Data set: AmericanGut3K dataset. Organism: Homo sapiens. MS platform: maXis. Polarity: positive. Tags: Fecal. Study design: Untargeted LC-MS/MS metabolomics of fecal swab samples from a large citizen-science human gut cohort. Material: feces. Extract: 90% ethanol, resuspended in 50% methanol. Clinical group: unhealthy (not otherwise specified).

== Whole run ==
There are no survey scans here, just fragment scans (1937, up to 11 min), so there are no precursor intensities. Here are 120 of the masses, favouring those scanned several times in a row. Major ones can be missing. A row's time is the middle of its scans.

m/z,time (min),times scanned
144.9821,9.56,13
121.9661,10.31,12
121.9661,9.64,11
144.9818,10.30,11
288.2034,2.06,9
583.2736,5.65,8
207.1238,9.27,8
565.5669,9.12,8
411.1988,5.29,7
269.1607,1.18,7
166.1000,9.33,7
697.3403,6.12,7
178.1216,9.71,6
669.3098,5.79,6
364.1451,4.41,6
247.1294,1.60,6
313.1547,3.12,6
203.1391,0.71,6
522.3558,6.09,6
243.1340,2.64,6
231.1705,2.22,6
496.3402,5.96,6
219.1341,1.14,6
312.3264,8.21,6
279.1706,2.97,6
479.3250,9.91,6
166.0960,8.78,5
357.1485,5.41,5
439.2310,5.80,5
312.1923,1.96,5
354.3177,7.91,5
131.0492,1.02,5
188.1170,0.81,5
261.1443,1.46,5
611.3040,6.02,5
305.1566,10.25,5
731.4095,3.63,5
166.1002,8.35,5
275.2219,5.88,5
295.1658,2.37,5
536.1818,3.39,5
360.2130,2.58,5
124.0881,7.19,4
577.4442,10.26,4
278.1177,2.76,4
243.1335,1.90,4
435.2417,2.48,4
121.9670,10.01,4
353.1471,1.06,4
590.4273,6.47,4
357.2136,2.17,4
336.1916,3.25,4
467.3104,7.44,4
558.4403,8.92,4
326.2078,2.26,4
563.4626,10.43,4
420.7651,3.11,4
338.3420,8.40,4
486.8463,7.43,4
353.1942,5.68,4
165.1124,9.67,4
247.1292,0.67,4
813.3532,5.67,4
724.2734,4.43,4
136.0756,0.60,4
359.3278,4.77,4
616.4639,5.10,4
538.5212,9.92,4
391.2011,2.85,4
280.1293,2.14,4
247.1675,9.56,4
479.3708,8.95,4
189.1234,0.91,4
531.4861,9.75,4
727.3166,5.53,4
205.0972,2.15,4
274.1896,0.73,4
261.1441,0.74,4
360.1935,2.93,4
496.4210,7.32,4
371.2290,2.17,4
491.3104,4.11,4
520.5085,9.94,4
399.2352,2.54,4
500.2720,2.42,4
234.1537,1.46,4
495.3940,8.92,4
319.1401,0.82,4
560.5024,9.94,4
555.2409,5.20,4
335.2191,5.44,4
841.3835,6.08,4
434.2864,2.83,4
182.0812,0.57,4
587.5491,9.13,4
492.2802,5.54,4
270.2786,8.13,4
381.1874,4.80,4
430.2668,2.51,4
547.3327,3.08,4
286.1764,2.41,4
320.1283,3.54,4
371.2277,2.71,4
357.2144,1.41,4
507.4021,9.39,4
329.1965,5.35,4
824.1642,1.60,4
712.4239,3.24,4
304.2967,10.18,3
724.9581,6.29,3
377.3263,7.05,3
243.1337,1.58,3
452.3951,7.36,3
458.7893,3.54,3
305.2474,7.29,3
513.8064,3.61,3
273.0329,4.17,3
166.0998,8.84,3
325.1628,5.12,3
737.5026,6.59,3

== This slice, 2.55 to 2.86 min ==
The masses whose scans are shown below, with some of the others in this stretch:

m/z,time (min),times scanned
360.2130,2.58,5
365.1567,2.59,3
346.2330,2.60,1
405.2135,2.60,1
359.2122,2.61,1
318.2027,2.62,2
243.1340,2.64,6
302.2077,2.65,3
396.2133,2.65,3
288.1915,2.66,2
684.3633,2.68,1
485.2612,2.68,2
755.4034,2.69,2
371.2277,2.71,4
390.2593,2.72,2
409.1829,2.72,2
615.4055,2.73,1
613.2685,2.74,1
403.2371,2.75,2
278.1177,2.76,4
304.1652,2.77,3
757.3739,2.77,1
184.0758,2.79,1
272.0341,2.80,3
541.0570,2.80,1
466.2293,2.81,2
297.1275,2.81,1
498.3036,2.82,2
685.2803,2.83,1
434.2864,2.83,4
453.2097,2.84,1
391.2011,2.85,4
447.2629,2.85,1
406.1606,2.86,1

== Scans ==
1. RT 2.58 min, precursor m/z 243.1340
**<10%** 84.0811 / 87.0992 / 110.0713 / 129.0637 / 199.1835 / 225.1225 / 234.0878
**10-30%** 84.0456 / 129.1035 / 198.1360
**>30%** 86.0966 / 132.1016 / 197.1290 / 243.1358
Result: Neutral losses: CH2O2 to 197.1290. Fragment formulas: 225.1225 C11H17N2O3+, 197.1290 C10H17N2O2+, 132.1016 C6H14NO2+, 86.0966 C5H12N+, 84.0811 C5H10N+. Ion C11H19N2O4+, likely [M+H]+ of C11H18N2O4; structure open.
Chance of each structure for C11H18N2O4 [M+H]+:
  3-(5-butan-2-yl-3,6-dioxopiperazin-2-yl)propanoic acid, CCC(C)C1NC(=O)C(CCC(=O)O)NC1=O 0.07
  PyroglutamylIsoleucine, CCC(C)C(NC(=O)C1CCC(=O)N1)C(=O)O 0.06
  Pyroglutamylleucine, CC(C)CC(NC(=O)C1CCC(=O)N1)C(=O)O 0.05
  none of these 0.82

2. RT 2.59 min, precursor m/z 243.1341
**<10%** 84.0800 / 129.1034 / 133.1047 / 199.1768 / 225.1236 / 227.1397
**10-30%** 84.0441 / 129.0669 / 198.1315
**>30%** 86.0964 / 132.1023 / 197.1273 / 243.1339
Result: Assigned ions: 132.1023 C6H14NO2+, 129.0669 C5H9N2O2+, 86.0964 C5H12N+, 84.0441 C4H6NO+. Ion C11H19N2O4+, likely [M+H]+ of C11H18N2O4; structure open.
Chance of each structure for C11H18N2O4 [M+H]+:
  3-(5-butan-2-yl-3,6-dioxopiperazin-2-yl)propanoic acid, CCC(C)C1NC(=O)C(CCC(=O)O)NC1=O 0.07
  PyroglutamylIsoleucine, CCC(C)C(NC(=O)C1CCC(=O)N1)C(=O)O 0.06
  Pyroglutamylleucine, CC(C)CC(NC(=O)C1CCC(=O)N1)C(=O)O 0.05
  none of these 0.82

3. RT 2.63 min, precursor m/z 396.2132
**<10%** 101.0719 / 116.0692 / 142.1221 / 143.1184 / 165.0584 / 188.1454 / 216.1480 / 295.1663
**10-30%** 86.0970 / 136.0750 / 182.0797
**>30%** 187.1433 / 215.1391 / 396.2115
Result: Assigned ions: 215.1391 C10H19N2O3+, 187.1433 C9H19N2O2+. Ion C19H30N3O6+, likely [M+H]+ of C19H29N3O6; structure open.
Chance of each structure for C19H29N3O6 [M+H]+:
  Thr-Leu-Tyr, CC(C)CC(NC(=O)C(N)C(C)O)C(=O)NC(Cc1ccc(O)cc1)C(=O)O 0.27
  Thr-Ile-Tyr, CCC(C)C(NC(=O)C(N)C(C)O)C(=O)NC(Cc1ccc(O)cc1)C(=O)O 0.11
  none of these 0.62

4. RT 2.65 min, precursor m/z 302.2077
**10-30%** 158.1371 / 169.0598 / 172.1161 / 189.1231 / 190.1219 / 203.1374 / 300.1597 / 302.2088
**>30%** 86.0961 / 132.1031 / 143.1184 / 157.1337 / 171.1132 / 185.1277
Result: Fragment formulas: 171.1132 C8H15N2O2+, 157.1337 C8H17N2O+, 86.0961 C5H12N+. Ion C14H28N3O4+, likely [M+H]+ of C14H27N3O4; structure open.
Chance of each structure for C14H27N3O4 [M+H]+:
  Ala-Leu-Val, CC(C)CC(NC(=O)C(C)N)C(=O)NC(C(=O)O)C(C)C 0.17
  Ala-Ile-Val, CCC(C)C(NC(=O)C(C)N)C(=O)NC(C(=O)O)C(C)C 0.09
  Ala-Val-Leu, CC(C)CC(NC(=O)C(NC(=O)C(C)N)C(C)C)C(=O)O 0.03
  none of these 0.71

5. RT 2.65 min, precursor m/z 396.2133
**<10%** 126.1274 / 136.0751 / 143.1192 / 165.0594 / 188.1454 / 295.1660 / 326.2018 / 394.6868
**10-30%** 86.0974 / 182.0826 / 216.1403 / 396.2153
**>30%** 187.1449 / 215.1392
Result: Peaks explained: 215.1392 C10H19N2O3+, 187.1449 C9H19N2O2+. Ion C19H30N3O6+, likely [M+H]+ of C19H29N3O6; structure open.
Chance of each structure for C19H29N3O6 [M+H]+:
  Thr-Ile-Tyr, CCC(C)C(NC(=O)C(N)C(C)O)C(=O)NC(Cc1ccc(O)cc1)C(=O)O 0.07
  Thr-Leu-Tyr, CC(C)CC(NC(=O)C(N)C(C)O)C(=O)NC(Cc1ccc(O)cc1)C(=O)O 0.04
  none of these 0.89

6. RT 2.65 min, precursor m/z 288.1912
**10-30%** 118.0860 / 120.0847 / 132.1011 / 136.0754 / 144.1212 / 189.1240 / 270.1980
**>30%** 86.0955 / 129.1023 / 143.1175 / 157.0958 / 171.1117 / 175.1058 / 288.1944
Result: Assigned ions: 129.1023 C6H13N2O+, 86.0955 C5H12N+. Ion C13H26N3O4+, likely [M+H]+ of C13H25N3O4; structure open.
Chance of each structure for C13H25N3O4 [M+H]+:
  Gly-Val-Leu, CC(C)CC(NC(=O)C(NC(=O)CN)C(C)C)C(=O)O 0.16
  Gly-Leu-Val, CC(C)CC(NC(=O)CN)C(=O)NC(C(=O)O)C(C)C 0.11
  Gly-Val-Ile, CCC(C)C(NC(=O)C(NC(=O)CN)C(C)C)C(=O)O 0.09
  Gly-Ile-Val, CCC(C)C(NC(=O)CN)C(=O)NC(C(=O)O)C(C)C 0.07
  none of these 0.57

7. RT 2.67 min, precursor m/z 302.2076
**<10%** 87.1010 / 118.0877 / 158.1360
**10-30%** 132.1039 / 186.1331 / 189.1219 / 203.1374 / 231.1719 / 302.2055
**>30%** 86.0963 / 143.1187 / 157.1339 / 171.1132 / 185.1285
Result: Fragment formulas: 185.1285 C9H17N2O2+, 171.1132 C8H15N2O2+, 143.1187 C7H15N2O+, 86.0963 C5H12N+. Ion C14H28N3O4+, likely [M+H]+ of C14H27N3O4; structure open.
Chance of each structure for C14H27N3O4 [M+H]+:
  Ala-Leu-Val, CC(C)CC(NC(=O)C(C)N)C(=O)NC(C(=O)O)C(C)C 0.17
  Ala-Ile-Val, CCC(C)C(NC(=O)C(C)N)C(=O)NC(C(=O)O)C(C)C 0.09
  Ala-Val-Leu, CC(C)CC(NC(=O)C(NC(=O)C(C)N)C(C)C)C(=O)O 0.03
  none of these 0.71

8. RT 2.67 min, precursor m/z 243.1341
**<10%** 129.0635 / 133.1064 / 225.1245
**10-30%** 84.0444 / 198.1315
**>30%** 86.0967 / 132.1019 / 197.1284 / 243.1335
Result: Peaks explained: 197.1284 C10H17N2O2+, 132.1019 C6H14NO2+, 86.0967 C5H12N+, 84.0444 C4H6NO+. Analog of Pyroglutamylvaline (CC(C)C(NC(=O)C1CCC(=O)N1)C(=O)O); mass difference +14.0157, +CH2. So [M+H]+ of C11H18N2O4. Likely change: one more CH2 (methylated form or homolog). Treat the relationship as a lead only.

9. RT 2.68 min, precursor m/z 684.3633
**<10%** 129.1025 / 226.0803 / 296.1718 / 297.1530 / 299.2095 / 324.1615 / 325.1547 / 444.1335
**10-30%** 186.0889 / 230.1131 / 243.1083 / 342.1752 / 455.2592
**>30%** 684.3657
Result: Peaks explained: 325.1547 C19H21N2O3+, 230.1131 C9H16N3O4+, 129.1025 C6H13N2O+. Ion C29H50N9O10+, likely [M+H]+ of C29H49N9O10; structure open.

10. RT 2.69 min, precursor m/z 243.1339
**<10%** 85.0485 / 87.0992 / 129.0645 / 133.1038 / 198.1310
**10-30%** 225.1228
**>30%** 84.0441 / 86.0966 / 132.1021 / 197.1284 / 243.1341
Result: Assigned product ions: 197.1284 C10H17N2O2+, 132.1021 C6H14NO2+, 86.0966 C5H12N+. The ion is C11H19N2O4+. Likely class: Carboxylic acids and derivatives.

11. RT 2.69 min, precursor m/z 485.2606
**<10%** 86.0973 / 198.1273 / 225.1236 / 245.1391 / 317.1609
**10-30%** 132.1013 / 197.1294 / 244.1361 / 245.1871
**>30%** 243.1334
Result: Elutes with scan 1, and together they fit one molecule, C11H18N2O4, as [M+H]+ there and [2M+H]+ here. The ion is then C22H37N4O8+.

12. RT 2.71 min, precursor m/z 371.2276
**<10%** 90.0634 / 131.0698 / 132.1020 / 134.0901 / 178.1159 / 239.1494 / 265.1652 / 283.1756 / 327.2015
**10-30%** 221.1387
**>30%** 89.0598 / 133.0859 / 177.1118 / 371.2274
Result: Fragments: 221.1387 C10H21O5+, 177.1118 C8H17O4+, 133.0859 C6H13O3+, 89.0598 C4H9O2+. The ion is C16H35O9+.

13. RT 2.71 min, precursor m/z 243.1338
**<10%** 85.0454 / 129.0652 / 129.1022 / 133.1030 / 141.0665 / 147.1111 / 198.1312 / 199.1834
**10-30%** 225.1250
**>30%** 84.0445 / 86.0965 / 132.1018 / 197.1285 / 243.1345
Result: Peaks explained: 197.1285 C10H17N2O2+, 132.1018 C6H14NO2+, 86.0965 C5H12N+, 84.0445 C4H6NO+. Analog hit: Pyroglutamylvaline | CC(C)C(NC(=O)C1CCC(=O)N1)C(=O)O | [M+H]+ | delta +14.0157 | +CH2. Formula C11H18N2O4, [M+H]+. Probably one more CH2 (methylated form or homolog); the site is not known. The scaffold is a hypothesis.

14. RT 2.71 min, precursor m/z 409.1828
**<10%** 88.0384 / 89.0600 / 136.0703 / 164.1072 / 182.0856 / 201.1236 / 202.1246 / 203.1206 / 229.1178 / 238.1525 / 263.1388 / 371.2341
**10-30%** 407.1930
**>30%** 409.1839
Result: Fragments with one fitting formula: 89.0600 C4H9O2+, 88.0384 C3H6NO2+. Formula: undetermined. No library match.

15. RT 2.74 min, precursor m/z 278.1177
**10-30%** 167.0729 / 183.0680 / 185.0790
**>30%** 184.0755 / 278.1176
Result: Ion C18H16NO2+; neutral C18H15NO2, RDBE 12; structure open.

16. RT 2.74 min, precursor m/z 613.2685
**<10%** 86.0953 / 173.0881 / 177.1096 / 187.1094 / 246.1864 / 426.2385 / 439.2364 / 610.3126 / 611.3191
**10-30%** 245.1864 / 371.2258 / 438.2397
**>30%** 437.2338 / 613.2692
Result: Ion C24H46NaO16+, likely [M+Na]+ of C24H46O16; structure open. Another ion of the same compound would help confirm this.

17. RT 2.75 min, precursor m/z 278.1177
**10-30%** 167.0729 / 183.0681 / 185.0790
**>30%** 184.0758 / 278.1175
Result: Level 4: C18H15NO2 | [M+H]+.

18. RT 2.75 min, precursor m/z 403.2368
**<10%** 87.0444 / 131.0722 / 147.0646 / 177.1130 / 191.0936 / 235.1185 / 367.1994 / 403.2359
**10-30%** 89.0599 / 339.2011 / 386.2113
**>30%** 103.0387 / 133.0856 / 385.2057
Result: Reads as magnesium adduct ion (MgC14H36N4O6Na+).

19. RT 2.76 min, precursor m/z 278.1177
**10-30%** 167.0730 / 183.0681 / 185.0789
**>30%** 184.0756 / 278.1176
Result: Ion C18H16NO2+; neutral C18H15NO2, RDBE 12; structure open.

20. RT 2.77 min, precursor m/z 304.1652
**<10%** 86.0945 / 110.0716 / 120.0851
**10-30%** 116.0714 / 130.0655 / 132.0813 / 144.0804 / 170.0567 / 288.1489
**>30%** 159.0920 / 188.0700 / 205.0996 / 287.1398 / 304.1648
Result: Neutral losses: NH3 to 287.1398. Fragment formulas: 287.1398 C16H19N2O3+, 188.0700 C11H10NO2+, 159.0920 C10H11N2+. [M+H]+ of C16H21N3O3; a weak lead is tryptophylvaline, CC(C)C(NC(=O)C(N)Cc1c[nH]c2ccccc12)C(=O)O or something close to it.

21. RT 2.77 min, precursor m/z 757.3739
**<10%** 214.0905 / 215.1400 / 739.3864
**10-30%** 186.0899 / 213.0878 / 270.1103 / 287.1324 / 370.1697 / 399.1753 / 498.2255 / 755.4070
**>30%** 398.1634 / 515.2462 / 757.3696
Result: Formula: undetermined. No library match.

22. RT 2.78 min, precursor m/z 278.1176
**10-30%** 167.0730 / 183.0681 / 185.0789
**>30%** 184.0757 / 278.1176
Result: Formula C18H15NO2 ([M+H]+), rings plus double bonds: 12. No structure assigned.

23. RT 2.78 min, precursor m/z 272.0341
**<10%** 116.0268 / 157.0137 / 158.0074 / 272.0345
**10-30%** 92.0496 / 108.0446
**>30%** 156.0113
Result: Formula candidates: C9H10N3O5S+ 0.55. The first would be C9H9N3O5S as [M+H]+. Assuming C9H10N3O5S+: assigned ions: 156.0113 C6H6NO2S+, 108.0446 C6H6NO+, 92.0496 C6H6N+. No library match.

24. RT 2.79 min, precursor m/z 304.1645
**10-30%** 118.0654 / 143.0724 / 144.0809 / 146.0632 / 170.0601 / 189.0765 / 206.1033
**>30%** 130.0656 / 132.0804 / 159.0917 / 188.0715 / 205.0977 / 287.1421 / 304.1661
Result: Peaks explained: 205.0977 C11H13N2O2+, 188.0715 C11H10NO2+, 159.0917 C10H11N2+. [M+H]+ of C16H21N3O3; a weak lead is tryptophylvaline, CC(C)C(NC(=O)C(N)Cc1c[nH]c2ccccc12)C(=O)O or something close to it.

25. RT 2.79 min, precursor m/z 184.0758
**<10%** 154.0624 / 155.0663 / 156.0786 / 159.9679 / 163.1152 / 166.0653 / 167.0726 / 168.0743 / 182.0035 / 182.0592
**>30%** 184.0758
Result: Ion C12H10NO+, likely [M+H]+ of C12H9NO; structure open.
Chance of each structure for C12H9NO [M+H]+:
  Phenoxazine, c1ccc2c(c1)Nc1ccccc1O2 0.43
  9-oxido-9H-carbazol-9-ium, [O-][NH+]1c2ccccc2-c2ccccc21 0.17
  none of these 0.40

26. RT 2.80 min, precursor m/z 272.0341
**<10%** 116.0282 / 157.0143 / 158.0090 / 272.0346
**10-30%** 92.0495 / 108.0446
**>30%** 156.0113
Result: Formula candidates: C9H10N3O5S+ 0.56. The first would be C9H9N3O5S as [M+H]+. Assuming C9H10N3O5S+: assigned ions: 156.0113 C6H6NO2S+, 108.0446 C6H6NO+, 92.0495 C6H6N+. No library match.

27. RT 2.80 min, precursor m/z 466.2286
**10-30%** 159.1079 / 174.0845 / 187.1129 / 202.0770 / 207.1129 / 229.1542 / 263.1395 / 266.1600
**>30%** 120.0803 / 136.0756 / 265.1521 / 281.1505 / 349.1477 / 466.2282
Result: Peaks explained: 281.1505 C14H21N2O4+, 207.1129 C11H15N2O2+, 136.0756 C8H10NO+, 120.0803 C8H10N+. Tentative composition C21H32N5O7+.

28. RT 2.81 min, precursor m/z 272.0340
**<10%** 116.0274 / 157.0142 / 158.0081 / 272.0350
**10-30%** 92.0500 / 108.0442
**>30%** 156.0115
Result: Formula candidates: C9H10N3O5S+ 0.79. The first would be C9H9N3O5S as [M+H]+. Assuming C9H10N3O5S+: peaks explained: 158.0081 C5H4NO5+, 156.0115 C6H6NO2S+, 108.0442 C6H6NO+, 92.0500 C6H6N+. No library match.

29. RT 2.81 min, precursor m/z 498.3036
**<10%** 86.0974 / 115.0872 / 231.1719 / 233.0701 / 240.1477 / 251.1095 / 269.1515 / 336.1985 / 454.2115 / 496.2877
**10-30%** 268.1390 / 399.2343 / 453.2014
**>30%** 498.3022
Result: Fragments with one fitting formula: 115.0872 C5H11N2O+, 86.0974 C5H12N+. Often a marker: 86.0974 (leucine or isoleucine immonium); isomers are possible. Formula: undetermined. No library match.

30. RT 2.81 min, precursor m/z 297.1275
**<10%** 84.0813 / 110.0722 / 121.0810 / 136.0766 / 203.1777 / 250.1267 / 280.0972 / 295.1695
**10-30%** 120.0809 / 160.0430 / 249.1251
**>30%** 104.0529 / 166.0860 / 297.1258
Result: Neutral losses: CH4S to 249.1251. Likely H-Met-Phe-OH, CSCCC(N)C(=O)NC(Cc1ccccc1)C(=O)O or a close isomer (C14H20N2O3S, [M+H]+). Likely class: Carboxylic acids and derivatives.

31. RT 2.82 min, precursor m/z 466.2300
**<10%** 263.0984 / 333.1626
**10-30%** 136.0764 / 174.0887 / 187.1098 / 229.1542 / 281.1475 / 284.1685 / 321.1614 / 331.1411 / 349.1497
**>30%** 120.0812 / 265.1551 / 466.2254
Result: Fragments with one fitting formula: 136.0764 C8H10NO+, 120.0812 C8H10N+. Often a marker: 136.0764 (tyrosine immonium), 120.0812 (phenylalanine immonium); isomers are possible. Formula: undetermined. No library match.

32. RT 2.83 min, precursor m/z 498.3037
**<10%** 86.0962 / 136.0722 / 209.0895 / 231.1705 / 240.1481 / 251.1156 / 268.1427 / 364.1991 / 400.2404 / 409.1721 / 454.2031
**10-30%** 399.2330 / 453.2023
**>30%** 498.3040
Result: Fragments with one fitting formula: 86.0962 C5H12N+. Often a marker: 86.0962 (leucine or isoleucine immonium); isomers are possible. Formula: undetermined. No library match.

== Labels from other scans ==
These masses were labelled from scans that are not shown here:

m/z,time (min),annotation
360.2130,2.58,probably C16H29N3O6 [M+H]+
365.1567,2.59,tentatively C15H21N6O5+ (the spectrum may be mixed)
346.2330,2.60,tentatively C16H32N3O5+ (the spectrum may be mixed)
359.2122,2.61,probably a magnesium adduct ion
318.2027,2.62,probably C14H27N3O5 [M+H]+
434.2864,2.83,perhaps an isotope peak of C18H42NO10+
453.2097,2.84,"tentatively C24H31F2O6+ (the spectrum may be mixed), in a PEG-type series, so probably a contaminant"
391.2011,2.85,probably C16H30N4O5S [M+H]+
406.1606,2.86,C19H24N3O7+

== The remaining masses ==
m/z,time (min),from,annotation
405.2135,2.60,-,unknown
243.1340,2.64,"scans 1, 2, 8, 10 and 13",probably C11H18N2O4 [M+H]+
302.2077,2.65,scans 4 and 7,probably C14H27N3O4 [M+H]+
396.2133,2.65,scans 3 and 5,probably C19H29N3O6 [M+H]+
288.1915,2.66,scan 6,probably C13H25N3O4 [M+H]+
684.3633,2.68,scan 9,probably C29H49N9O10 [M+H]+
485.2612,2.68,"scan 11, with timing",probably [2M+H]+ of the molecule that gives 243.1340 (C11H18N2O4)
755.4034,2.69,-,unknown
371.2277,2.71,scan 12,C16H35O9+
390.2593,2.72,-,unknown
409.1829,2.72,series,"likely a PEG-type polymer or detergent, one of a series with steps of C2H4O"
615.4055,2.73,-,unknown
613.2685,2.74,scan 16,probably C24H46O16 [M+Na]+
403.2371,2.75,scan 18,probably a magnesium adduct ion
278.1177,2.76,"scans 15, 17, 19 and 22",probably C18H15NO2 [M+H]+
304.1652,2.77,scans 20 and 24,"tentatively tryptophylvaline or an isomer, C16H21N3O3 [M+H]+"
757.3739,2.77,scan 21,unknown
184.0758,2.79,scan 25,probably C12H9NO [M+H]+
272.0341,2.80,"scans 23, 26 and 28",unknown
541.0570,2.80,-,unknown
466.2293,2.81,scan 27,tentatively C21H32N5O7+
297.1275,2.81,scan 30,"likely H-Met-Phe-OH or an isomer, C14H20N2O3S [M+H]+"
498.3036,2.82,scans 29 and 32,unknown
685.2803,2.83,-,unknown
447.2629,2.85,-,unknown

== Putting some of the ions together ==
- At 2.64 min, 2 masses probably come from one molecule, C11H18N2O4: 243.1340 [M+H]+ and 485.2612 [2M+H]+.